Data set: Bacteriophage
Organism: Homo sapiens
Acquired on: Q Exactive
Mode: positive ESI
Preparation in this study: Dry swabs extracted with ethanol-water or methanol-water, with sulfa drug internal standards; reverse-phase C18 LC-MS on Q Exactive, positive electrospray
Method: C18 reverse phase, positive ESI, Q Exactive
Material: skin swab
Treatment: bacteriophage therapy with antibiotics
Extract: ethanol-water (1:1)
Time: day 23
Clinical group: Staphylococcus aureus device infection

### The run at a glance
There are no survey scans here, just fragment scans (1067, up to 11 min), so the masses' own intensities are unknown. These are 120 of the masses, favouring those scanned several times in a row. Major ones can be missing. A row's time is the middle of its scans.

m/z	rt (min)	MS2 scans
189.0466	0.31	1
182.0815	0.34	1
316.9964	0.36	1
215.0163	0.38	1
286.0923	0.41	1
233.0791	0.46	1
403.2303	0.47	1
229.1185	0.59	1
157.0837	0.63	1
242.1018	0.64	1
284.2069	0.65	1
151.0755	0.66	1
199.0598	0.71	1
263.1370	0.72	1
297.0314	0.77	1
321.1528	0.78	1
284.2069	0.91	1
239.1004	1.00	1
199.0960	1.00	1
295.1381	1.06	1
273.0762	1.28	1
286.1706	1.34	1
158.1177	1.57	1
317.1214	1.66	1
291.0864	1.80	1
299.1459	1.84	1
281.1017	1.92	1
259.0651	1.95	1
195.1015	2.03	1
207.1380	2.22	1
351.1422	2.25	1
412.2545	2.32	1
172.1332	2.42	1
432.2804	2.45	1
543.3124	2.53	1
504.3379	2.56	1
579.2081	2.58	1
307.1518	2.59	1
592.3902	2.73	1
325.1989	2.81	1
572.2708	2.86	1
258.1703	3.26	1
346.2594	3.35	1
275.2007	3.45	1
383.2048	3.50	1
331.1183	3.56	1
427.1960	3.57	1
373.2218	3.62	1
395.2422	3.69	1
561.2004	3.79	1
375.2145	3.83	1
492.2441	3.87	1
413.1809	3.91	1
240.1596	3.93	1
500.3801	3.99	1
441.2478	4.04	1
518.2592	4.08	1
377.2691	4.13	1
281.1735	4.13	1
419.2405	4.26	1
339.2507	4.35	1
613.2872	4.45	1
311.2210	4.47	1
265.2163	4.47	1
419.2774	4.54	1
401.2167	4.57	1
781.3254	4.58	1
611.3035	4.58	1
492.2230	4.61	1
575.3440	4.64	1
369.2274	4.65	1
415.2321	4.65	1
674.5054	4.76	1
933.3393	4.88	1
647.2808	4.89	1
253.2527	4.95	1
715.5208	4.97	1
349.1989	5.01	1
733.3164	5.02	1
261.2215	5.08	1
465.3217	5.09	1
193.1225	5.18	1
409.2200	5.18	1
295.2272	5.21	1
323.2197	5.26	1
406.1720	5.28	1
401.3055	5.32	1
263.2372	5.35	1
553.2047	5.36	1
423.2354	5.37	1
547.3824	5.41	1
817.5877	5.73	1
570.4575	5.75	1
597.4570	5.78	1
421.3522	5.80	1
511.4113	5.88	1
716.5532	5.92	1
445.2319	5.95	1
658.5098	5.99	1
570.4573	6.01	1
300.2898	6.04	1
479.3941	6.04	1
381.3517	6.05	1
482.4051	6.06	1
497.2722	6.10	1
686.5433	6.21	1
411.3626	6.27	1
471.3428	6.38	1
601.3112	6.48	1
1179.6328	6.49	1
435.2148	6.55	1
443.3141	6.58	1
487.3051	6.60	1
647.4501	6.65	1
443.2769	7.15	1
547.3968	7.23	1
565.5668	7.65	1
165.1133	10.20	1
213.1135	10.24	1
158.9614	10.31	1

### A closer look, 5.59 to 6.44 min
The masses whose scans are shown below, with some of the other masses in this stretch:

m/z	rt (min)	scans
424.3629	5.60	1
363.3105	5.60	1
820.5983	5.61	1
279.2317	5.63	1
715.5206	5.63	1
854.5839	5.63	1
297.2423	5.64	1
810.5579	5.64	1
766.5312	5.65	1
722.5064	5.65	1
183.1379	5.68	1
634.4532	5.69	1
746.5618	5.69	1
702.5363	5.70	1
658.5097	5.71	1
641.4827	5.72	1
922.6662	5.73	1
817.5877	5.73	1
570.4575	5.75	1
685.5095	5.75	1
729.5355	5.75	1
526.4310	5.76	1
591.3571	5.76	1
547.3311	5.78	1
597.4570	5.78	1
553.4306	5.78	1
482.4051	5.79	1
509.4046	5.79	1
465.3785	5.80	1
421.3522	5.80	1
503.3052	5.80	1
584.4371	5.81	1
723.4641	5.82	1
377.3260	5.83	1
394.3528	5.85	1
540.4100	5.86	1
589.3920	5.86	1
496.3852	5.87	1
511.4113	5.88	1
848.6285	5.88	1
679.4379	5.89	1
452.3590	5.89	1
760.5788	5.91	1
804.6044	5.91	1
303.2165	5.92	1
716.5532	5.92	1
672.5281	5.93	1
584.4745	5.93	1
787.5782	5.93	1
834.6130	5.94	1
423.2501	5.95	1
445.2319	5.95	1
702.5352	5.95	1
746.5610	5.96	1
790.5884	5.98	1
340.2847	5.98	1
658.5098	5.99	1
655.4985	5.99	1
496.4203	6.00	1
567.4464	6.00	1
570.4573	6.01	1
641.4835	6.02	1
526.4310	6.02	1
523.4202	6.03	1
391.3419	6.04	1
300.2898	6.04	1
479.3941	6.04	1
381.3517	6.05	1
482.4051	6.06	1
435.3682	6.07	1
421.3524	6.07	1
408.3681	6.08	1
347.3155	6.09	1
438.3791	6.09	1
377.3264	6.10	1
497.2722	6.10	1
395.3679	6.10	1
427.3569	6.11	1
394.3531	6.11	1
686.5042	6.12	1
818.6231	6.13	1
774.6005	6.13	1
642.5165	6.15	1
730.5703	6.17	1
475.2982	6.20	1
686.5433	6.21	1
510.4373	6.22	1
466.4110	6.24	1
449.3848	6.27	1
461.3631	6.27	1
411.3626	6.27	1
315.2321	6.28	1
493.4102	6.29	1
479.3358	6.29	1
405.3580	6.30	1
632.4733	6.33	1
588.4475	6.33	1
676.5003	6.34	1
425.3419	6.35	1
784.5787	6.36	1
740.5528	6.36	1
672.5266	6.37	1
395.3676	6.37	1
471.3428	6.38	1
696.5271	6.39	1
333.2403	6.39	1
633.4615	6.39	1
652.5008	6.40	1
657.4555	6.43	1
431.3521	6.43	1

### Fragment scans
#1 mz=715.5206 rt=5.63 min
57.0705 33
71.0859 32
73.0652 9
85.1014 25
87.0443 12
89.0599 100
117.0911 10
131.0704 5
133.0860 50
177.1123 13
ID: Composition C36H75O13+; not identified further. Class: Organooxygen compounds.
Peak assignments:
- 57.0705 C4H9+
- 71.0859 C5H11+
- 73.0652 C4H9O+
- 85.1014 C6H13+
- 87.0443 C4H7O2+
- 89.0599 C4H9O2+
- 117.0911 C6H13O2+
- 131.0704 C6H11O3+
- 133.0860 C6H13O3+
- 177.1123 C8H17O4+

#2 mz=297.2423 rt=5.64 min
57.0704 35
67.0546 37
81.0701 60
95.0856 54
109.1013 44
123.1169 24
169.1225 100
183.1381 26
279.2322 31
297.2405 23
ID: Composition C18H33O3+; not identified further.
Peak assignments:
- 57.0704 C4H9+
- 67.0546 C5H7+
- 81.0701 C6H9+
- 95.0856 C7H11+
- 109.1013 C8H13+ (C10H20O3 lost)
- 123.1169 C9H15+ (C9H18O3 lost)
- 169.1225 C10H17O2+ (C8H16O lost)
- 183.1381 C11H19O2+ (C7H14O lost)
- 279.2322 C18H31O2+ (H2O lost)
- 297.2405 precursor

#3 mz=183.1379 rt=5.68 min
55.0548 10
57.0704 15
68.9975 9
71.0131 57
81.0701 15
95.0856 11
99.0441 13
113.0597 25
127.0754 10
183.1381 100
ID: Composition C11H19O2+; not identified further.
Peak assignments:
- 55.0548 C4H7+ (C7H12O2 lost)
- 57.0704 C4H9+ (C7H10O2 lost)
- 68.9975 C3HO2+ (C8H18 lost)
- 71.0131 C3H3O2+ (C8H16 lost)
- 81.0701 C6H9+ (C5H10O2 lost)
- 95.0856 C7H11+ (C4H8O2 lost)
- 99.0441 C5H7O2+ (C6H12 lost)
- 113.0597 C6H9O2+ (C5H10 lost)
- 127.0754 C7H11O2+ (C4H8 lost)
- 183.1381 precursor

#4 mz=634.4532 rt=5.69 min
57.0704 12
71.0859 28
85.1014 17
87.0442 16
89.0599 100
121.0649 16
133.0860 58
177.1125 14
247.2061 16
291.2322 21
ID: C33H60O10, seen as [M+NH4]+. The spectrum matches Nonoxynol-9, CCCCCCCCCc1ccc(OCCOCCOCCOCCOCCOCCOCCOCCOCCO)cc1 (MSI level 2). Belongs to Benzenoids / Phenol ethers.
Peak assignments:
- 57.0704 C4H9+
- 71.0859 C5H11+
- 85.1014 C6H13+
- 87.0442 C4H7O2+
- 89.0599 C4H9O2+
- 121.0649 C8H9O+
- 133.0860 C6H13O3+
- 177.1125 C8H17O4+
- 247.2061 C17H27O+
- 291.2322 C19H31O2+

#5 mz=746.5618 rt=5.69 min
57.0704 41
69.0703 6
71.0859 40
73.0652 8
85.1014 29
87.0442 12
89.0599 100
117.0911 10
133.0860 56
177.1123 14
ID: Likely formula C37H76O13 ([M+NH4]+, ion C37H80NO13+). Class: Organooxygen compounds.
Peak assignments:
- 57.0704 C4H9+
- 69.0703 C5H9+
- 71.0859 C5H11+
- 73.0652 C4H9O+
- 85.1014 C6H13+
- 87.0442 C4H7O2+
- 89.0599 C4H9O2+
- 117.0911 C6H13O2+
- 133.0860 C6H13O3+
- 177.1123 C8H17O4+

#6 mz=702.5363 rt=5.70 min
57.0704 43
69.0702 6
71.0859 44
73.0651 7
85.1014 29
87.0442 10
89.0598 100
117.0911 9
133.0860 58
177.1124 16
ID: Likely formula C35H72O12 ([M+NH4]+, ion C35H76NO12+). Class: Organooxygen compounds.
Peak assignments:
- 57.0704 C4H9+
- 69.0702 C5H9+
- 71.0859 C5H11+
- 73.0651 C4H9O+
- 85.1014 C6H13+
- 87.0442 C4H7O2+
- 89.0598 C4H9O2+
- 117.0911 C6H13O2+
- 133.0860 C6H13O3+
- 177.1124 C8H17O4+

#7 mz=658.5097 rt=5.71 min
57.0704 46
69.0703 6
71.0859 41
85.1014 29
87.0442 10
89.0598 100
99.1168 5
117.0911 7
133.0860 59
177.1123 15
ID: Tentatively C13-Alcohol-10-ethoxylate, CCCCCCCCCCCCCOCCOCCOCCOCCOCCOCCOCCOCCOCCOCCO or a related isomer (C33H68O11, [M+NH4]+). Class: Organooxygen compounds.
Peak assignments:
- 57.0704 C4H9+
- 69.0703 C5H9+
- 71.0859 C5H11+
- 85.1014 C6H13+
- 87.0442 C4H7O2+
- 89.0598 C4H9O2+
- 99.1168 C7H15+
- 117.0911 C6H13O2+
- 133.0860 C6H13O3+
- 177.1123 C8H17O4+
Candidates for C33H68O11 [M+NH4]+, with the chance of each:
- C13-Alcohol-10-ethoxylate, CCCCCCCCCCCCCOCCOCCOCCOCCOCCOCCOCCOCCOCCOCCO (0.38)
- CC(C)CCCCCCCCCCOCCOCCOCCOCCOCCOCCOCCOCCOCCOCCO (0.04)
- not listed (0.58)

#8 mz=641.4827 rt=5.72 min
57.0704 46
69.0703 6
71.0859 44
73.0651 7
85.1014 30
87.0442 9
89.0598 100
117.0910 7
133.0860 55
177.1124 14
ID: Comes out with scan 7, and the two masses fit one molecule, C33H68O11, as [M+NH4]+ there and [M+H]+ here. The ion is then C33H69O11+.
Peak assignments:
- 57.0704 C4H9+
- 69.0703 C5H9+
- 71.0859 C5H11+
- 73.0651 C4H9O+
- 85.1014 C6H13+
- 87.0442 C4H7O2+
- 89.0598 C4H9O2+
- 117.0910 C6H13O2+
- 133.0860 C6H13O3+
- 177.1124 C8H17O4+

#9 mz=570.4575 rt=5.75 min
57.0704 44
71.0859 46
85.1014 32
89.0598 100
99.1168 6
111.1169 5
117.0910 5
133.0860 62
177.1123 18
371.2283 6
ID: Tentatively CCCCCCCCCCCCCOCCOCCOCCOCCOCCOCCOCCOCCO or a related isomer (C29H60O9, [M+NH4]+). Class: Organooxygen compounds.
Peak assignments:
- 57.0704 C4H9+
- 71.0859 C5H11+
- 85.1014 C6H13+
- 89.0598 C4H9O2+
- 99.1168 C7H15+
- 111.1169 C8H15+
- 117.0910 C6H13O2+
- 133.0860 C6H13O3+
- 177.1123 C8H17O4+
- 371.2283 C16H35O9+ (C13H29N lost)
Candidates for C29H60O9 [M+NH4]+, with the chance of each:
- CCCCCCCCCCCCCOCCOCCOCCOCCOCCOCCOCCOCCO (0.41)
- CC(C)CCCCCCCCCCOCCOCCOCCOCCOCCOCCOCCOCCO (0.10)
- not listed (0.49)

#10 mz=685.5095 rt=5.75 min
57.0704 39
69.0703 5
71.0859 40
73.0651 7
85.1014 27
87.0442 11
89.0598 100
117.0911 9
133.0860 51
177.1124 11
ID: Comes out with scan 6, and together they fit one molecule, C35H72O12, as [M+NH4]+ there and [M+H]+ here. That would make the ion C35H73O12+.
Peak assignments:
- 57.0704 C4H9+
- 69.0703 C5H9+
- 71.0859 C5H11+
- 73.0651 C4H9O+
- 85.1014 C6H13+
- 87.0442 C4H7O2+
- 89.0598 C4H9O2+
- 117.0911 C6H13O2+
- 133.0860 C6H13O3+
- 177.1124 C8H17O4+

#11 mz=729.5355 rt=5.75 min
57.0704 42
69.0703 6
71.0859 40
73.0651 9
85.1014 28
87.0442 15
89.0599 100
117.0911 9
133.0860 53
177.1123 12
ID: Appears at about the same time as scan 5, and the two masses fit one molecule, C37H76O13, as [M+NH4]+ there and [M+H]+ here. So this ion is probably C37H77O13+.
Peak assignments:
- 57.0704 C4H9+
- 69.0703 C5H9+
- 71.0859 C5H11+
- 73.0651 C4H9O+
- 85.1014 C6H13+
- 87.0442 C4H7O2+
- 89.0599 C4H9O2+
- 117.0911 C6H13O2+
- 133.0860 C6H13O3+
- 177.1123 C8H17O4+

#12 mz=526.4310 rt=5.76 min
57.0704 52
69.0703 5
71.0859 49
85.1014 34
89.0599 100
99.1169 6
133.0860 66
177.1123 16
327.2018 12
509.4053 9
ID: Tentatively CCCCCCCCCCCCCOCCOCCOCCOCCOCCOCCOCCO or a related isomer (C27H56O8, [M+NH4]+). Class: Organooxygen compounds.
Peak assignments:
- 57.0704 C4H9+
- 69.0703 C5H9+
- 71.0859 C5H11+
- 85.1014 C6H13+
- 99.1169 C7H15+
- 327.2018 C14H31O8+ (C13H29N lost)
- 509.4053 C27H57O8+ (NH3 lost)

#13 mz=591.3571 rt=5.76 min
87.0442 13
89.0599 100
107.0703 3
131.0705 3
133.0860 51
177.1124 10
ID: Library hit: HO-PEG13-OH; C26H54O14; [M+H]+; O(CCOCCOCCOCCO)CCOCCOCCOCCOCCOCCOCCOCCOCCO.
Peak assignments:
- 87.0442 C4H7O2+
- 89.0599 C4H9O2+
- 131.0705 C6H11O3+
- 133.0860 C6H13O3+
- 177.1124 C8H17O4+

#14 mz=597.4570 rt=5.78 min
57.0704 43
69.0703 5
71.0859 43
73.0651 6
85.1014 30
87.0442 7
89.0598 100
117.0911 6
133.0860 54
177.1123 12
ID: Composition C31H65O10+; not identified further. Class: Organooxygen compounds.
Peak assignments:
- 57.0704 C4H9+
- 69.0703 C5H9+
- 71.0859 C5H11+
- 73.0651 C4H9O+
- 85.1014 C6H13+
- 87.0442 C4H7O2+
- 89.0598 C4H9O2+
- 117.0911 C6H13O2+
- 133.0860 C6H13O3+
- 177.1123 C8H17O4+

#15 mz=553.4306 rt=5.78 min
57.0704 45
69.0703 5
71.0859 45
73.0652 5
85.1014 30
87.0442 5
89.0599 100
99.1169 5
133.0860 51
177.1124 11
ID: Appears at about the same time as scan 9, and the two masses fit one molecule, C29H60O9, as [M+NH4]+ there and [M+H]+ here. That would make the ion C29H61O9+.
Peak assignments:
- 57.0704 C4H9+
- 69.0703 C5H9+
- 71.0859 C5H11+
- 73.0652 C4H9O+
- 85.1014 C6H13+
- 87.0442 C4H7O2+
- 89.0599 C4H9O2+
- 99.1169 C7H15+
- 133.0860 C6H13O3+
- 177.1124 C8H17O4+

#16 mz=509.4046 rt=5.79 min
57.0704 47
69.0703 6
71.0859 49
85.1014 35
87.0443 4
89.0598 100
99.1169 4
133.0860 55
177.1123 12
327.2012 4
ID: Comes out with scan 12, and together they fit one molecule, C27H56O8, as [M+NH4]+ there and [M+H]+ here. That would make the ion C27H57O8+.
Peak assignments:
- 57.0704 C4H9+
- 69.0703 C5H9+
- 71.0859 C5H11+
- 85.1014 C6H13+
- 87.0443 C4H7O2+
- 99.1169 C7H15+

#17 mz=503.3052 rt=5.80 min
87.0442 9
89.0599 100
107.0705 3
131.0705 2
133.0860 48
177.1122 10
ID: undecaethylene glycol, C22H46O12, [M+H]+, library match (level 2). SMILES OCCOCCOCCOCCOCCOCCOCCOCCOCCOCCOCCO. (Organic oxygen compounds / Organooxygen compounds).
Peak assignments:
- 87.0442 C4H7O2+
- 89.0599 C4H9O2+
- 107.0705 C4H11O3+
- 131.0705 C6H11O3+
- 133.0860 C6H13O3+
- 177.1122 C8H17O4+

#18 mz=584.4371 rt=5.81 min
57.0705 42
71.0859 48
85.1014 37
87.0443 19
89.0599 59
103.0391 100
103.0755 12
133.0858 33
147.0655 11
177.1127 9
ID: Likely formula C29H58O10 ([M+NH4]+, ion C29H62NO10+). Class: Carboxylic acids and derivatives.
Peak assignments:
- 57.0705 C4H9+
- 71.0859 C5H11+
- 85.1014 C6H13+
- 87.0443 C4H7O2+
- 89.0599 C4H9O2+
- 103.0391 C4H7O3+
- 103.0755 C5H11O2+
- 133.0858 C6H13O3+
- 147.0655 C6H11O4+
- 177.1127 C8H17O4+
Candidates for C29H58O10 [M+NH4]+, with the chance of each:
- CCCCCCCCCCCCCOCCOCCOCCOCCOCCOCCOCCOCC(=O)O (0.50)
- not listed (0.50)

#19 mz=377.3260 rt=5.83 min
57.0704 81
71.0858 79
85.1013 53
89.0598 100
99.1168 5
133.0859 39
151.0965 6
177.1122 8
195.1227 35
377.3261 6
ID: Composition C21H45O5+; not identified further. Class: Organooxygen compounds.
Peak assignments:
- 57.0704 C4H9+
- 71.0858 C5H11+
- 85.1013 C6H13+
- 99.1168 C7H15+
- 151.0965 C6H15O4+
- 195.1227 C8H19O5+ (C13H26 lost)
- 377.3261 precursor

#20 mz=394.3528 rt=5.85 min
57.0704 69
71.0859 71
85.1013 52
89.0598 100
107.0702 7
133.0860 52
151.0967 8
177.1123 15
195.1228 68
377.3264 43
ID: Likely formula C21H44O5 ([M+NH4]+, ion C21H48NO5+). Class: Organooxygen compounds.
Peak assignments:
- 57.0704 C4H9+
- 71.0859 C5H11+
- 85.1013 C6H13+
- 107.0702 C4H11O3+
- 151.0967 C6H15O4+
- 195.1228 C8H19O5+ (C13H29N lost)
- 377.3264 C21H45O5+ (NH3 lost)

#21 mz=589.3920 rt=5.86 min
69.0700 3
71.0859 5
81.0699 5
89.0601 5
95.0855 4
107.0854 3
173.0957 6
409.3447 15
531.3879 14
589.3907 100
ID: Elutes with scan 18, and together they fit one molecule, C29H58O10, as [M+NH4]+ there and [M+Na]+ here. The ion is then C29H58NaO10+.
Peak assignments:
- 69.0700 C5H9+
- 71.0859 C5H11+
- 81.0699 C6H9+
- 89.0601 C4H9O2+
- 95.0855 C7H11+
- 107.0854 C8H11+
- 173.0957 C12H13O+
- 531.3879 C27H56NaO8+ (C2H2O2 lost)
- 589.3907 precursor

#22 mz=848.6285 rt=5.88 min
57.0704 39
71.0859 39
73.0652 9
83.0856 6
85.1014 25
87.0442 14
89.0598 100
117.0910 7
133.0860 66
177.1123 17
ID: Likely formula C42H86O15 ([M+NH4]+, ion C42H90NO15+). Class: Organooxygen compounds.
Peak assignments:
- 57.0704 C4H9+
- 71.0859 C5H11+
- 73.0652 C4H9O+
- 83.0856 C6H11+
- 85.1014 C6H13+
- 87.0442 C4H7O2+
- 89.0598 C4H9O2+
- 117.0910 C6H13O2+
- 133.0860 C6H13O3+
- 177.1123 C8H17O4+

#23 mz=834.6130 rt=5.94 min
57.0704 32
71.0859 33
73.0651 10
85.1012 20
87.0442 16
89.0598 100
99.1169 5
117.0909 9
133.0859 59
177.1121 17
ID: Likely formula C41H84O15 ([M+NH4]+, ion C41H88NO15+). Class: Organooxygen compounds.
Peak assignments:
- 57.0704 C4H9+
- 71.0859 C5H11+
- 73.0651 C4H9O+
- 85.1012 C6H13+
- 87.0442 C4H7O2+
- 89.0598 C4H9O2+
- 99.1169 C7H15+
- 117.0909 C6H13O2+
- 133.0859 C6H13O3+
- 177.1121 C8H17O4+
Candidates for C41H84O15 [M+NH4]+, with the chance of each:
- CCCCCCCCCCCCCOCCOCCOCCOCCOCCOCCOCCOCCOCCOCCOCCOCCOCCOCCO (0.28)
- CC(C)CCCCCCCCCCOCCOCCOCCOCCOCCOCCOCCOCCOCCOCCOCCOCCOCCOCCO (0.06)
- not listed (0.66)

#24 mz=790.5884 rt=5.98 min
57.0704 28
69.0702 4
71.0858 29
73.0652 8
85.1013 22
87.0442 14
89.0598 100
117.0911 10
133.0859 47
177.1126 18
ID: Likely formula C39H80O14 ([M+NH4]+, ion C39H84NO14+). Class: Organooxygen compounds.
Peak assignments:
- 57.0704 C4H9+
- 69.0702 C5H9+
- 71.0858 C5H11+
- 73.0652 C4H9O+
- 85.1013 C6H13+
- 87.0442 C4H7O2+
- 89.0598 C4H9O2+
- 117.0911 C6H13O2+
- 133.0859 C6H13O3+
- 177.1126 C8H17O4+
Candidates for C39H80O14 [M+NH4]+, with the chance of each:
- CCCCCCCCCCCCCOCCOCCOCCOCCOCCOCCOCCOCCOCCOCCOCCOCCOCCO (0.26)
- CC(C)CCCCCCCCCCOCCOCCOCCOCCOCCOCCOCCOCCOCCOCCOCCOCCOCCO (0.05)
- not listed (0.69)

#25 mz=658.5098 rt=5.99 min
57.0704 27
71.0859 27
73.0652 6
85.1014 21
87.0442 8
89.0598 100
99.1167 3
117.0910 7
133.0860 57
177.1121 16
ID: Tentatively C13-Alcohol-10-ethoxylate, CCCCCCCCCCCCCOCCOCCOCCOCCOCCOCCOCCOCCOCCOCCO or a related isomer (C33H68O11, [M+NH4]+). Class: Organooxygen compounds.
Peak assignments:
- 57.0704 C4H9+
- 71.0859 C5H11+
- 73.0652 C4H9O+
- 85.1014 C6H13+
- 87.0442 C4H7O2+
- 89.0598 C4H9O2+
- 117.0910 C6H13O2+
- 133.0860 C6H13O3+
- 177.1121 C8H17O4+
Candidates for C33H68O11 [M+NH4]+, with the chance of each:
- C13-Alcohol-10-ethoxylate, CCCCCCCCCCCCCOCCOCCOCCOCCOCCOCCOCCOCCOCCOCCO (0.38)
- CC(C)CCCCCCCCCCOCCOCCOCCOCCOCCOCCOCCOCCOCCOCCO (0.04)
- not listed (0.58)

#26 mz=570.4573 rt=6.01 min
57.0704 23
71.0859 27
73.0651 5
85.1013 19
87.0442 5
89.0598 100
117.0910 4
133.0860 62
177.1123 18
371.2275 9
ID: Tentatively CCCCCCCCCCCCCOCCOCCOCCOCCOCCOCCOCCOCCO or a related isomer (C29H60O9, [M+NH4]+). Class: Organooxygen compounds.
Peak assignments:
- 57.0704 C4H9+
- 71.0859 C5H11+
- 73.0651 C4H9O+
- 85.1013 C6H13+
- 87.0442 C4H7O2+
- 89.0598 C4H9O2+
- 117.0910 C6H13O2+
- 133.0860 C6H13O3+
- 177.1123 C8H17O4+
- 371.2275 C16H35O9+ (C13H29N lost)
Candidates for C29H60O9 [M+NH4]+, with the chance of each:
- CCCCCCCCCCCCCOCCOCCOCCOCCOCCOCCOCCOCCO (0.41)
- CC(C)CCCCCCCCCCOCCOCCOCCOCCOCCOCCOCCOCCO (0.10)
- not listed (0.49)

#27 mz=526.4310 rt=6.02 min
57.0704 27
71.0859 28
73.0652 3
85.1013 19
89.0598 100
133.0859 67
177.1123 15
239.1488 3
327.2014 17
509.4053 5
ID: Tentatively CCCCCCCCCCCCCOCCOCCOCCOCCOCCOCCOCCO or a related isomer (C27H56O8, [M+NH4]+). Class: Organooxygen compounds.
Peak assignments:
- 57.0704 C4H9+
- 71.0859 C5H11+
- 85.1013 C6H13+
- 327.2014 C14H31O8+ (C13H29N lost)
- 509.4053 C27H57O8+ (NH3 lost)

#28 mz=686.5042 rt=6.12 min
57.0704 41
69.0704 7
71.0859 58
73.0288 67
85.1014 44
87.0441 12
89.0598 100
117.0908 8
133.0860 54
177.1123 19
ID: Likely formula C34H68O12 ([M+NH4]+, ion C34H72NO12+). Class: Carboxylic acids and derivatives.
Peak assignments:
- 57.0704 C4H9+
- 69.0704 C5H9+
- 71.0859 C5H11+
- 73.0288 C3H5O2+
- 85.1014 C6H13+
- 87.0441 C4H7O2+
- 89.0598 C4H9O2+
- 117.0908 C6H13O2+
- 133.0860 C6H13O3+
- 177.1123 C8H17O4+
Candidates for C34H68O12 [M+NH4]+, with the chance of each:
- CCCCCCCCCCCCCOCCOCCOCCOCCOCCOCCOCCOCCOCCOCCC(=O)O (0.17)
- CCCCCCCCCCCCCOCCOCCOCCOCCOCCOCCOCCOCCOCCOCCOC=O (in silico) (0.12)
- not listed (0.71)

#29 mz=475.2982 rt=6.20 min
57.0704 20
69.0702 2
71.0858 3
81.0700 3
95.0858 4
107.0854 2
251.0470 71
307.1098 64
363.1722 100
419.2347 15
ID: Tentatively bis(2,4-ditert-butylphenyl) hydrogen phosphate, CC(C)(C)c1ccc(OP(=O)(O)Oc2ccc(C(C)(C)C)cc2C(C)(C)C)c(C(C)(C)C)c1 (C28H43O4P, [M+H]+). Class: Organic phosphoric acids and derivatives.
Peak assignments:
- 57.0704 C4H9+
- 251.0470 C12H12O4P+
- 307.1098 C16H20O4P+ (C12H24 lost)
- 363.1722 C20H28O4P+ (C8H16 lost)
- 419.2347 C24H36O4P+ (C4H8 lost)
Candidates for C28H43O4P [M+H]+, with the chance of each:
- bis(2,4-ditert-butylphenyl) hydrogen phosphate, CC(C)(C)c1ccc(OP(=O)(O)Oc2ccc(C(C)(C)C)cc2C(C)(C)C)c(C(C)(C)C)c1 (0.58)
- not listed (0.42)

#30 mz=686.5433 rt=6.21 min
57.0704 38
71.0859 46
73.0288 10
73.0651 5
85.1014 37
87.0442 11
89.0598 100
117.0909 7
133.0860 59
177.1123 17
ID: Tentatively CCCCCCCCCCCCCCCOCCOCCOCCOCCOCCOCCOCCOCCOCCOCCO or a related isomer (C35H72O11, [M+NH4]+). Class: Organooxygen compounds.
Peak assignments:
- 57.0704 C4H9+
- 71.0859 C5H11+
- 73.0288 C3H5O2+
- 73.0651 C4H9O+
- 85.1014 C6H13+
- 87.0442 C4H7O2+
- 89.0598 C4H9O2+
- 117.0909 C6H13O2+
- 133.0860 C6H13O3+
- 177.1123 C8H17O4+
Candidates for C35H72O11 [M+NH4]+, with the chance of each:
- CCCCCCCCCCCCCCCOCCOCCOCCOCCOCCOCCOCCOCCOCCOCCO (0.40)
- not listed (0.60)

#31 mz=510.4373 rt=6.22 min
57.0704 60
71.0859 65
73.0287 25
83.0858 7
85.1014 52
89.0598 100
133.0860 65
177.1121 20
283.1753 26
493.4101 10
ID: Tentatively CCCCCCCCCCCCCCCOCCOCCOCCOCCOCCOCCO or a related isomer (C27H56O7, [M+NH4]+). Class: Organooxygen compounds. This scan alone may not settle the call.
Peak assignments:
- 57.0704 C4H9+
- 71.0859 C5H11+
- 73.0287 C3H5O2+
- 83.0858 C6H11+
- 85.1014 C6H13+
- 283.1753 C12H27O7+
- 493.4101 C27H57O7+ (NH3 lost)
Candidates for C27H56O7 [M+NH4]+, with the chance of each:
- CCCCCCCCCCCCCCCOCCOCCOCCOCCOCCOCCO (0.32)
- CCCCCCCCCCCCOCCOCCOCCOCCOCCOCCOC(C)C (0.05)
- not listed (0.63)

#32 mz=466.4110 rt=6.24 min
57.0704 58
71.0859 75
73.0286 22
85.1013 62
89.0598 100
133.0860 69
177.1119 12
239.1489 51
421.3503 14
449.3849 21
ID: Tentatively CCCCCCCCCCCCCCCOCCOCCOCCOCCOCCO or a related isomer (C25H52O6, [M+NH4]+). Class: Organooxygen compounds.
Peak assignments:
- 57.0704 C4H9+
- 71.0859 C5H11+
- 73.0286 C3H5O2+
- 85.1013 C6H13+
- 239.1489 C10H23O6+
- 449.3849 C25H53O6+ (NH3 lost)

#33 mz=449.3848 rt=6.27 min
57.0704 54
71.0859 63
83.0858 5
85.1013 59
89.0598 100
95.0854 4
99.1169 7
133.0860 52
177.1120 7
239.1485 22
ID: Elutes with scan 32, and together they fit one molecule, C25H52O6, as [M+NH4]+ there and [M+H]+ here. Tentatively CCCCCCCCCCCCCCCOCCOCCOCCOCCOCCO or a related isomer (C25H52O6, [M+H]+). Class: Organooxygen compounds.
Peak assignments:
- 57.0704 C4H9+
- 71.0859 C5H11+
- 83.0858 C6H11+
- 85.1013 C6H13+
- 99.1169 C7H15+
- 239.1485 C10H23O6+

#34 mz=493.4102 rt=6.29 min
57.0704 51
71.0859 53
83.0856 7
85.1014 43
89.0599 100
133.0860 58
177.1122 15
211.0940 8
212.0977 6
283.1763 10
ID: Appears at about the same time as scan 31, and together they fit one molecule, C27H56O7, as [M+NH4]+ there and [M+H]+ here. Tentatively CCCCCCCCCCCCCCCOCCOCCOCCOCCOCCOCCO or a related isomer (C27H56O7, [M+H]+). Class: Organooxygen compounds.
Peak assignments:
- 57.0704 C4H9+
- 71.0859 C5H11+
- 83.0856 C6H11+
- 85.1014 C6H13+
- 283.1763 C12H27O7+

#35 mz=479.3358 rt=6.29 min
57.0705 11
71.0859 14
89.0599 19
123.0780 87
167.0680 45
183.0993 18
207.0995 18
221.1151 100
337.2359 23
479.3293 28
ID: Best ion formula, uncertain: C26H48NaO6+. This scan alone may not settle the call.
Peak assignments:
- 57.0705 C4H9+
- 71.0859 C5H11+
- 123.0780 C6H12NaO+
- 167.0680 C7H12NaO3+
- 183.0993 C8H16NaO3+
- 207.0995 C10H16NaO3+
- 221.1151 C11H18NaO3+
- 337.2359 C18H34NaO4+ (C8H14O2 lost)
- 479.3293 precursor

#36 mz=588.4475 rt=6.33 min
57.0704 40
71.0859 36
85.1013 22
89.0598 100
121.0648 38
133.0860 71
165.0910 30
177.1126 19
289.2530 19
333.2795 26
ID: Tentatively CCCCCCCCCCCCc1ccc(OCCOCCOCCOCCOCCOCCOCCO)cc1 or a related isomer (C32H58O8, [M+NH4]+).
Peak assignments:
- 57.0704 C4H9+
- 71.0859 C5H11+
- 85.1013 C6H13+
- 121.0648 C8H9O+
- 165.0910 C10H13O2+
- 289.2530 C20H33O+
Candidates for C32H58O8 [M+NH4]+, with the chance of each:
- CCCCCCCCCCCCc1ccc(OCCOCCOCCOCCOCCOCCOCCO)cc1 (0.09)
- CCCCCCCCCCC(C)c1ccc(OCCOCCOCCOCCOCCOCCOCCO)cc1 (in silico) (0.03)
- not listed (0.88)

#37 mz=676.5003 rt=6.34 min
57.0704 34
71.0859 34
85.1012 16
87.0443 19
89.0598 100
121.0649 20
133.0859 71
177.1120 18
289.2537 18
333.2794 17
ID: Tentatively CCCCCCCCCCCCc1ccc(OCCOCCOCCOCCOCCOCCOCCOCCOCCO)cc1 or a related isomer (C36H66O10, [M+NH4]+). Class: Phenol ethers.
Peak assignments:
- 57.0704 C4H9+
- 71.0859 C5H11+
- 85.1012 C6H13+
- 87.0443 C4H7O2+
- 121.0649 C8H9O+
- 289.2537 C20H33O+
- 333.2794 C22H37O2+
Candidates for C36H66O10 [M+NH4]+, with the chance of each:
- CCCCCCCCCCCCc1ccc(OCCOCCOCCOCCOCCOCCOCCOCCOCCO)cc1 (0.31)
- not listed (0.69)

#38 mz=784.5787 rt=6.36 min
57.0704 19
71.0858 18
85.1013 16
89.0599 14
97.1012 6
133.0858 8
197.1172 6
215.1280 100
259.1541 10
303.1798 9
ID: Best ion formula, uncertain: C40H82NO13+.
Peak assignments:
- 57.0704 C4H9+
- 71.0858 C5H11+
- 85.1013 C6H13+
- 89.0599 C4H9O2+
- 97.1012 C7H13+
- 133.0858 C6H13O3+
- 197.1172 C11H17O3+
- 215.1280 C11H19O4+
- 259.1541 C13H23O5+
- 303.1798 C15H27O6+

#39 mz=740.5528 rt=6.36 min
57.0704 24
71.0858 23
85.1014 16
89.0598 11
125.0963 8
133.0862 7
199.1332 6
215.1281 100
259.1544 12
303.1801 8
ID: Formula candidates: C38H78NO12+, score 0.80. If C38H78NO12+: fragment formulas: 303.1801 C15H27O6+, 259.1544 C13H23O5+, 215.1281 C11H19O4+, 199.1332 C11H19O3+, 133.0862 C6H13O3+, 125.0963 C8H13O+, 89.0598 C4H9O2+, 85.1014 C6H13+, 71.0858 C5H11+, 57.0704 C4H9+. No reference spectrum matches.

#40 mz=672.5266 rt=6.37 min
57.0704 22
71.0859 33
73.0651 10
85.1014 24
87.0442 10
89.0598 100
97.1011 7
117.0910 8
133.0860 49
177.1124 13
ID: Tentatively CCCCCCCCCCCCCCOCCOCCOCCOCCOCCOCCOCCOCCOCCOCCO or a related isomer (C34H70O11, [M+NH4]+). Class: Organooxygen compounds.
Peak assignments:
- 57.0704 C4H9+
- 71.0859 C5H11+
- 73.0651 C4H9O+
- 85.1014 C6H13+
- 87.0442 C4H7O2+
- 89.0598 C4H9O2+
- 97.1011 C7H13+
- 117.0910 C6H13O2+
- 133.0860 C6H13O3+
- 177.1124 C8H17O4+

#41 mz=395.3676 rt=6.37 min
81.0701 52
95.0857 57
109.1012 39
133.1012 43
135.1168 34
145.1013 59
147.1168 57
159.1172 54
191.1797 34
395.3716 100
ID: Formula candidates: C29H47+, score 0.85. If C29H47+: peaks explained: 191.1797 C14H23+, 159.1172 C12H15+, 147.1168 C11H15+, 145.1013 C11H13+, 135.1168 C10H15+, 133.1012 C10H13+, 109.1012 C8H13+, 95.0857 C7H11+, 81.0701 C6H9+. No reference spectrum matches.

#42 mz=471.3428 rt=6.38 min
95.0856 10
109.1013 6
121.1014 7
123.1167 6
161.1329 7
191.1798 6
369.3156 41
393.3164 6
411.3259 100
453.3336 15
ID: Best ion formula, uncertain: C28H48NaO4+. This scan alone may not settle the call.
Peak assignments:
- 95.0856 C7H11+
- 109.1013 C8H13+
- 121.1014 C9H13+
- 123.1167 C9H15+
- 161.1329 C12H17+
- 191.1798 C14H23+
- 369.3156 C26H41O+
- 393.3164 C28H41O+
- 411.3259 C28H43O2+
- 453.3336 C28H46NaO3+ (H2O lost)
Candidates for C28H48O4 [M+Na]+, with the chance of each:
- Typhasterol, CC(C)C(C)C(O)C(O)C(C)C1CCC2C3CC(=O)C4CC(O)CCC4(C)C3CCC12C (0.14)
- not listed (0.86)

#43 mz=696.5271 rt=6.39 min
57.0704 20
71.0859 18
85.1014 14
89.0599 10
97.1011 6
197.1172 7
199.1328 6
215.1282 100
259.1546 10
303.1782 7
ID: Likely formula C36H70O11 ([M+NH4]+, ion C36H74NO11+).
Peak assignments:
- 57.0704 C4H9+
- 71.0859 C5H11+
- 85.1014 C6H13+
- 89.0599 C4H9O2+
- 97.1011 C7H13+
- 197.1172 C11H17O3+
- 199.1328 C11H19O3+
- 215.1282 C11H19O4+
- 259.1546 C13H23O5+
Candidates for C36H70O11 [M+NH4]+, with the chance of each:
- CCCCCCCCCCCCCOCCOCCOCCOCCOCCOCCOCCOC(=O)CCCCCCCC(=O)O (in silico) (0.12)
- not listed (0.88)

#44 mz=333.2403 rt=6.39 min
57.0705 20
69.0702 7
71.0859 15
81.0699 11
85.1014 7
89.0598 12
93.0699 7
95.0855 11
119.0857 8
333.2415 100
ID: A weak lead: FA 18:2;O methyl ester, C19H34O3, [M+Na]+. This ion alone may not settle the call.
Peak assignments:
- 57.0705 C4H9+
- 69.0702 C5H9+
- 71.0859 C5H11+
- 81.0699 C6H9+
- 85.1014 C6H13+
- 93.0699 C7H9+
- 95.0855 C7H11+
- 119.0857 C9H11+
- 333.2415 precursor

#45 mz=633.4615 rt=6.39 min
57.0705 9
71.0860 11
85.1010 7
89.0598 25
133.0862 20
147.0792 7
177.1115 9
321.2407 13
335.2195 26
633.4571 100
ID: Small ions: 133.0862 C6H13O3+, 89.0598 C4H9O2+, 85.1010 C6H13+, 71.0860 C5H11+. Possible markers: 133.0862 (polyethylene glycol unit), 89.0598 (polyethylene glycol unit). Formula: undetermined. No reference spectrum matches.

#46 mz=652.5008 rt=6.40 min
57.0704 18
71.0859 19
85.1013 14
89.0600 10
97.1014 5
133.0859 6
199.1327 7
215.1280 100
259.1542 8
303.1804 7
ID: Best ion formula, uncertain: C34H70NO10+.
Peak assignments:
- 57.0704 C4H9+
- 71.0859 C5H11+
- 85.1013 C6H13+
- 97.1014 C7H13+
- 199.1327 C11H19O3+
- 215.1280 C11H19O4+
- 259.1542 C13H23O5+
- 303.1804 C15H27O6+

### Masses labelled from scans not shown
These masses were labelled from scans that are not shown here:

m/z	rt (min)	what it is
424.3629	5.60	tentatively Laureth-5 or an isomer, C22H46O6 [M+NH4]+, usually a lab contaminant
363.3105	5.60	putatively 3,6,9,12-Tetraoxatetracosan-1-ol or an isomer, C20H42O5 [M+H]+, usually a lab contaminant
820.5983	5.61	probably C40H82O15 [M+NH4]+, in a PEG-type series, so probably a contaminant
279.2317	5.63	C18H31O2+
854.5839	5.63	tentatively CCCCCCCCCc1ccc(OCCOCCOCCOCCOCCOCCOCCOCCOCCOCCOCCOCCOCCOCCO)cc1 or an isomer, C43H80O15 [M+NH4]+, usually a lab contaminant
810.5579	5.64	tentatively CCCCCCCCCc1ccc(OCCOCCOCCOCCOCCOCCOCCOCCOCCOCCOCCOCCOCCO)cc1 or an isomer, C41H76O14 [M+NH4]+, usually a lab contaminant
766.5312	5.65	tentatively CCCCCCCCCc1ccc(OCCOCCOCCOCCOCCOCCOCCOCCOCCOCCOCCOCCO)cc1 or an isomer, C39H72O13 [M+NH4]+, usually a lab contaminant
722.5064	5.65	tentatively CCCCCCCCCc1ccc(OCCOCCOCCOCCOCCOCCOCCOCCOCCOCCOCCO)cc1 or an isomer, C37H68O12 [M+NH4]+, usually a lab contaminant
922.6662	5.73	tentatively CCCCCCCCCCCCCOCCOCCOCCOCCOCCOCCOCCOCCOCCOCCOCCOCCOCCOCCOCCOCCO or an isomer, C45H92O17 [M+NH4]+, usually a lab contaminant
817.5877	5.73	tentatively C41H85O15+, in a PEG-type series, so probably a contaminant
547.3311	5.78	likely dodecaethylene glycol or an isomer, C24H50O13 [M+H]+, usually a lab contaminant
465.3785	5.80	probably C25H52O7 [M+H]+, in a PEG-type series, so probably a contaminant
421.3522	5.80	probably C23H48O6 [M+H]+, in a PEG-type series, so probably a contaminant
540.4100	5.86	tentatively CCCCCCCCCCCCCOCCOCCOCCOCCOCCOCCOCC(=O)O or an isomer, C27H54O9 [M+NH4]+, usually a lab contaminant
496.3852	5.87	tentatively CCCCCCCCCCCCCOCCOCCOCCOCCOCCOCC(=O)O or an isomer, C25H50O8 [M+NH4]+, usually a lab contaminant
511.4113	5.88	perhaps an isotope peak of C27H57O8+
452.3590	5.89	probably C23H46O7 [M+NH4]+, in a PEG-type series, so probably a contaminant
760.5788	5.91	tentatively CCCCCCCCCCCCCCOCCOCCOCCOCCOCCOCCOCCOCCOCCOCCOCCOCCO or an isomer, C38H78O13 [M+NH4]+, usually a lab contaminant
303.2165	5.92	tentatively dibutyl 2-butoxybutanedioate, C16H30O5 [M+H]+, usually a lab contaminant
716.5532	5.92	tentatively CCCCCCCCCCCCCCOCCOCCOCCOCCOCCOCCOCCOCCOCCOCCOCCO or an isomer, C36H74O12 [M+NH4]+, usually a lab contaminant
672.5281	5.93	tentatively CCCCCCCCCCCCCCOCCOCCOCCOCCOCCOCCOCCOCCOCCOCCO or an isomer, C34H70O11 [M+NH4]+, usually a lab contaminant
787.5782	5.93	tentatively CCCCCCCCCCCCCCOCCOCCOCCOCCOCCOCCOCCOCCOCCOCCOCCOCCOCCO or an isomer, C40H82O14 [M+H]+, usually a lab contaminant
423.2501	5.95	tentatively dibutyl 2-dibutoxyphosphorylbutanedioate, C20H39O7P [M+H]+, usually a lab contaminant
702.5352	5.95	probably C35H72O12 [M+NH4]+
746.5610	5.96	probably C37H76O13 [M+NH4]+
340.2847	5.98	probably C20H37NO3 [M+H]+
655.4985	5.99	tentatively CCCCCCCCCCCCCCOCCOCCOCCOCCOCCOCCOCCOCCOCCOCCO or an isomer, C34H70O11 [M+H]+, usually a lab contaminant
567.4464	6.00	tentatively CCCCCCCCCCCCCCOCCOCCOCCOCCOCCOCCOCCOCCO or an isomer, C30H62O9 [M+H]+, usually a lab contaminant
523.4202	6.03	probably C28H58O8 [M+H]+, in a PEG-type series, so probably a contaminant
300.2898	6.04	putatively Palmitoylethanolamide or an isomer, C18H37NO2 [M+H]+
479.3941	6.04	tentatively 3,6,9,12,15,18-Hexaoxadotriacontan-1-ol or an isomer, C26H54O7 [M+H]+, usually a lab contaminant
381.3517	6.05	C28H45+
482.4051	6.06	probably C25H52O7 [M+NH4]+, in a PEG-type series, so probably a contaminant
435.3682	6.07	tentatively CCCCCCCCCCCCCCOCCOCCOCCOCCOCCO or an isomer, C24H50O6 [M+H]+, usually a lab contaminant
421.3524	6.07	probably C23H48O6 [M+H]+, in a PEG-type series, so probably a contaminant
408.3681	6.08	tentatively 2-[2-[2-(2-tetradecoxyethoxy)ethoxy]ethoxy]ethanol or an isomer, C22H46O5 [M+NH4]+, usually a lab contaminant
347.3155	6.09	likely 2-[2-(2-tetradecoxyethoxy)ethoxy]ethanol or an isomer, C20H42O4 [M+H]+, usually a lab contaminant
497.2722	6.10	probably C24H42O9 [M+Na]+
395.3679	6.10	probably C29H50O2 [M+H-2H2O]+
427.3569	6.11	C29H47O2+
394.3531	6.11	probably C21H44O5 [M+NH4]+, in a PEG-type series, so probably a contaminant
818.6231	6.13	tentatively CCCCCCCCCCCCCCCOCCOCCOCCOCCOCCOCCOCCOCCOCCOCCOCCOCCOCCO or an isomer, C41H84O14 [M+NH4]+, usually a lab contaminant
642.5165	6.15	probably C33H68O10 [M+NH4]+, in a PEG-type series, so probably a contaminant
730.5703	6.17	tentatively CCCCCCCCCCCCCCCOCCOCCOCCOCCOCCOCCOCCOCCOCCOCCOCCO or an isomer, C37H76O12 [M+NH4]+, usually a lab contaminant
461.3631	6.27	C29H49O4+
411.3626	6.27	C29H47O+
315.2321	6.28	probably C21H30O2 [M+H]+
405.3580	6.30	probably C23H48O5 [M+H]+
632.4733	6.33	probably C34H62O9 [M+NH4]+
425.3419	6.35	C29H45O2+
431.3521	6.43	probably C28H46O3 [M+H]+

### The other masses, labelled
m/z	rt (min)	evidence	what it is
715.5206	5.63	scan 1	C36H75O13+
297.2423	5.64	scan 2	C18H33O3+
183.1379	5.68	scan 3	C11H19O2+
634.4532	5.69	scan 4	putatively Nonoxynol-9, C33H60O10 [M+NH4]+, usually a lab contaminant
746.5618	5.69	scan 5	probably C37H76O13 [M+NH4]+
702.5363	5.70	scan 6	probably C35H72O12 [M+NH4]+
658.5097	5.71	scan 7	tentatively C13-Alcohol-10-ethoxylate or an isomer, C33H68O11 [M+NH4]+, usually a lab contaminant
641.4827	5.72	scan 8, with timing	probably [M+H]+ of the molecule that gives 658.5097 (tentatively C13-Alcohol-10-ethoxylate or an isomer), usually a lab contaminant
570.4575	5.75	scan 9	tentatively CCCCCCCCCCCCCOCCOCCOCCOCCOCCOCCOCCOCCO or an isomer, C29H60O9 [M+NH4]+, usually a lab contaminant
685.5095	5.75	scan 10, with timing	probably [M+H]+ of the molecule that gives 702.5363 (C35H72O12)
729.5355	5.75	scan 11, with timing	probably [M+H]+ of the molecule that gives 746.5618 (C37H76O13)
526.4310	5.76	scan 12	tentatively CCCCCCCCCCCCCOCCOCCOCCOCCOCCOCCOCCO or an isomer, C27H56O8 [M+NH4]+, usually a lab contaminant
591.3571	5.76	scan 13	putatively HO-PEG13-OH, C26H54O14 [M+H]+, usually a lab contaminant
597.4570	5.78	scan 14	C31H65O10+, in a PEG-type series, so probably a contaminant
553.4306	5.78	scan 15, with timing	probably [M+H]+ of the molecule that gives 570.4575 (tentatively CCCCCCCCCCCCCOCCOCCOCCOCCOCCOCCOCCOCCO or an isomer), usually a lab contaminant
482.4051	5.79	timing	probably [M+NH4]+ of the molecule that gives 465.3785 (C25H52O7), in a PEG-type series, so probably a contaminant
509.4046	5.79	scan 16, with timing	probably [M+H]+ of the molecule that gives 526.4310 (tentatively CCCCCCCCCCCCCOCCOCCOCCOCCOCCOCCOCCO or an isomer), usually a lab contaminant
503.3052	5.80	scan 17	putatively undecaethylene glycol, C22H46O12 [M+H]+, usually a lab contaminant
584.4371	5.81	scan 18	probably C29H58O10 [M+NH4]+, in a PEG-type series, so probably a contaminant
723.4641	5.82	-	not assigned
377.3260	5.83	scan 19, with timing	probably [M+H]+ of the molecule that gives 394.3528 (C21H44O5), in a PEG-type series, so probably a contaminant
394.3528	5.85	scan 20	probably C21H44O5 [M+NH4]+, in a PEG-type series, so probably a contaminant
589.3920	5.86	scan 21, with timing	probably [M+Na]+ of the molecule that gives 584.4371 (C29H58O10), in a PEG-type series, so probably a contaminant
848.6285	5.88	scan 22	probably C42H86O15 [M+NH4]+, in a PEG-type series, so probably a contaminant
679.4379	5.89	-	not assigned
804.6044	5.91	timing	probably [M+NH4]+ of the molecule that gives 787.5782 (C40H82O14), usually a lab contaminant
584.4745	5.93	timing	probably [M+NH4]+ of the molecule that gives 567.4464 (tentatively CCCCCCCCCCCCCCOCCOCCOCCOCCOCCOCCOCCOCCO or an isomer), usually a lab contaminant
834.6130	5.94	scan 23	probably C41H84O15 [M+NH4]+
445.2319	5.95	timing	probably [M+Na]+ of the molecule that gives 423.2501 (tentatively dibutyl 2-dibutoxyphosphorylbutanedioate), usually a lab contaminant
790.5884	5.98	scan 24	probably C39H80O14 [M+NH4]+
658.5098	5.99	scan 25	tentatively C13-Alcohol-10-ethoxylate or an isomer, C33H68O11 [M+NH4]+, usually a lab contaminant
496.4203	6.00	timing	probably [M+NH4]+ of the molecule that gives 479.3941 (tentatively 3,6,9,12,15,18-Hexaoxadotriacontan-1-ol or an isomer), usually a lab contaminant
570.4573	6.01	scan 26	tentatively CCCCCCCCCCCCCOCCOCCOCCOCCOCCOCCOCCOCCO or an isomer, C29H60O9 [M+NH4]+, usually a lab contaminant
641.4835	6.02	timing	probably [M+H]+ of the molecule that gives 658.5098 (tentatively C13-Alcohol-10-ethoxylate or an isomer), usually a lab contaminant
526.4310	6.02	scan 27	tentatively CCCCCCCCCCCCCOCCOCCOCCOCCOCCOCCOCCO or an isomer, C27H56O8 [M+NH4]+, usually a lab contaminant
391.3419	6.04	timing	probably [M+H]+ of the molecule that gives 408.3681 (C22H46O5), usually a lab contaminant
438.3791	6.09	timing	probably [M+NH4]+ of the molecule that gives 421.3524 (C23H48O6), in a PEG-type series, so probably a contaminant
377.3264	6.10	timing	probably [M+H]+ of the molecule that gives 394.3531 (C21H44O5), in a PEG-type series, so probably a contaminant
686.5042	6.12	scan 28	probably C34H68O12 [M+NH4]+
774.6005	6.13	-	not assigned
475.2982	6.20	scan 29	tentatively bis(2,4-ditert-butylphenyl) hydrogen phosphate, C28H43O4P [M+H]+, usually a lab contaminant
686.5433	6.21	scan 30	tentatively CCCCCCCCCCCCCCCOCCOCCOCCOCCOCCOCCOCCOCCOCCOCCO or an isomer, C35H72O11 [M+NH4]+, usually a lab contaminant
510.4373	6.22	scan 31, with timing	probably [M+NH4]+ of the molecule that gives 493.4102 (tentatively CCCCCCCCCCCCCCCOCCOCCOCCOCCOCCOCCO or an isomer), usually a lab contaminant
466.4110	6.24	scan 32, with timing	probably [M+NH4]+ of the molecule that gives 449.3848 (tentatively CCCCCCCCCCCCCCCOCCOCCOCCOCCOCCO or an isomer), usually a lab contaminant
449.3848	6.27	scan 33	tentatively CCCCCCCCCCCCCCCOCCOCCOCCOCCOCCO or an isomer, C25H52O6 [M+H]+, usually a lab contaminant
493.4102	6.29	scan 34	tentatively CCCCCCCCCCCCCCCOCCOCCOCCOCCOCCOCCO or an isomer, C27H56O7 [M+H]+, usually a lab contaminant
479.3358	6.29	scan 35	tentatively C26H48NaO6+
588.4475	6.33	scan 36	tentatively CCCCCCCCCCCCc1ccc(OCCOCCOCCOCCOCCOCCOCCO)cc1 or an isomer, C32H58O8 [M+NH4]+, usually a lab contaminant
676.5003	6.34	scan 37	tentatively CCCCCCCCCCCCc1ccc(OCCOCCOCCOCCOCCOCCOCCOCCOCCO)cc1 or an isomer, C36H66O10 [M+NH4]+, usually a lab contaminant
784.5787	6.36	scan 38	tentatively C40H82NO13+
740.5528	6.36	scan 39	not assigned
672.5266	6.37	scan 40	tentatively CCCCCCCCCCCCCCOCCOCCOCCOCCOCCOCCOCCOCCOCCOCCO or an isomer, C34H70O11 [M+NH4]+, usually a lab contaminant
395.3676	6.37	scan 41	not assigned
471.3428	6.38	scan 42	tentatively C28H48NaO4+
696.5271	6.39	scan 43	probably C36H70O11 [M+NH4]+
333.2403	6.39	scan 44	tentatively FA 18:2;O methyl ester, C19H34O3 [M+Na]+
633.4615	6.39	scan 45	not assigned
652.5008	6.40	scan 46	tentatively C34H70NO10+
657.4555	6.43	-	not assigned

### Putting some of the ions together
- At 5.69 min, 2 masses probably come from one molecule, C37H76O13: 746.5618 [M+NH4]+ and 729.5355 [M+H]+.
- At 5.70 min, 2 masses probably come from one molecule, C35H72O12: 702.5363 [M+NH4]+ and 685.5095 [M+H]+.
- At 5.71 min, 2 masses probably come from one molecule, tentatively C13-Alcohol-10-ethoxylate or an isomer (C33H68O11), usually a lab contaminant: 658.5097 [M+NH4]+ and 641.4827 [M+H]+.
- At 5.75 min, 2 masses probably come from one molecule, tentatively CCCCCCCCCCCCCOCCOCCOCCOCCOCCOCCOCCOCCO or an isomer (C29H60O9), usually a lab contaminant: 570.4575 [M+NH4]+ and 553.4306 [M+H]+.
- At 5.76 min, 2 masses probably come from one molecule, tentatively CCCCCCCCCCCCCOCCOCCOCCOCCOCCOCCOCCO or an isomer (C27H56O8), usually a lab contaminant: 526.4310 [M+NH4]+ and 509.4046 [M+H]+.
- At 5.80 min, 2 masses probably come from one molecule, C25H52O7, in a PEG-type series, so probably a contaminant: 465.3785 [M+H]+ and 482.4051 [M+NH4]+.
- At 5.81 min, 2 masses probably come from one molecule, C29H58O10, in a PEG-type series, so probably a contaminant: 584.4371 [M+NH4]+ and 589.3920 [M+Na]+.
- At 5.85 min, 2 masses probably come from one molecule, C21H44O5, in a PEG-type series, so probably a contaminant: 394.3528 [M+NH4]+ and 377.3260 [M+H]+.
- At 5.93 min, 2 masses probably come from one molecule, tentatively CCCCCCCCCCCCCCOCCOCCOCCOCCOCCOCCOCCOCCOCCOCCOCCOCCOCCO or an isomer (C40H82O14), usually a lab contaminant: 787.5782 [M+H]+ and 804.6044 [M+NH4]+.
- At 5.95 min, 2 masses probably come from one molecule, tentatively dibutyl 2-dibutoxyphosphorylbutanedioate (C20H39O7P), usually a lab contaminant: 423.2501 [M+H]+ and 445.2319 [M+Na]+.
- At 5.99 min, 2 masses probably come from one molecule, tentatively C13-Alcohol-10-ethoxylate or an isomer (C33H68O11), usually a lab contaminant: 658.5098 [M+NH4]+ and 641.4835 [M+H]+.
- At 6.00 min, 2 masses probably come from one molecule, tentatively CCCCCCCCCCCCCCOCCOCCOCCOCCOCCOCCOCCOCCO or an isomer (C30H62O9), usually a lab contaminant: 567.4464 [M+H]+ and 584.4745 [M+NH4]+.
- At 6.04 min, 2 masses probably come from one molecule, tentatively 3,6,9,12,15,18-Hexaoxadotriacontan-1-ol or an isomer (C26H54O7), usually a lab contaminant: 479.3941 [M+H]+ and 496.4203 [M+NH4]+.
- At 6.07 min, 2 masses probably come from one molecule, C23H48O6, in a PEG-type series, so probably a contaminant: 421.3524 [M+H]+ and 438.3791 [M+NH4]+.
- At 6.08 min, 2 masses probably come from one molecule, tentatively 2-[2-[2-(2-tetradecoxyethoxy)ethoxy]ethoxy]ethanol or an isomer (C22H46O5), usually a lab contaminant: 408.3681 [M+NH4]+ and 391.3419 [M+H]+.
- At 6.11 min, 2 masses probably come from one molecule, C21H44O5, in a PEG-type series, so probably a contaminant: 394.3531 [M+NH4]+ and 377.3264 [M+H]+.
- At 6.27 min, 2 masses probably come from one molecule, tentatively CCCCCCCCCCCCCCCOCCOCCOCCOCCOCCO or an isomer (C25H52O6), usually a lab contaminant: 449.3848 [M+H]+ and 466.4110 [M+NH4]+.
- At 6.29 min, 2 masses probably come from one molecule, tentatively CCCCCCCCCCCCCCCOCCOCCOCCOCCOCCOCCO or an isomer (C27H56O7), usually a lab contaminant: 493.4102 [M+H]+ and 510.4373 [M+NH4]+.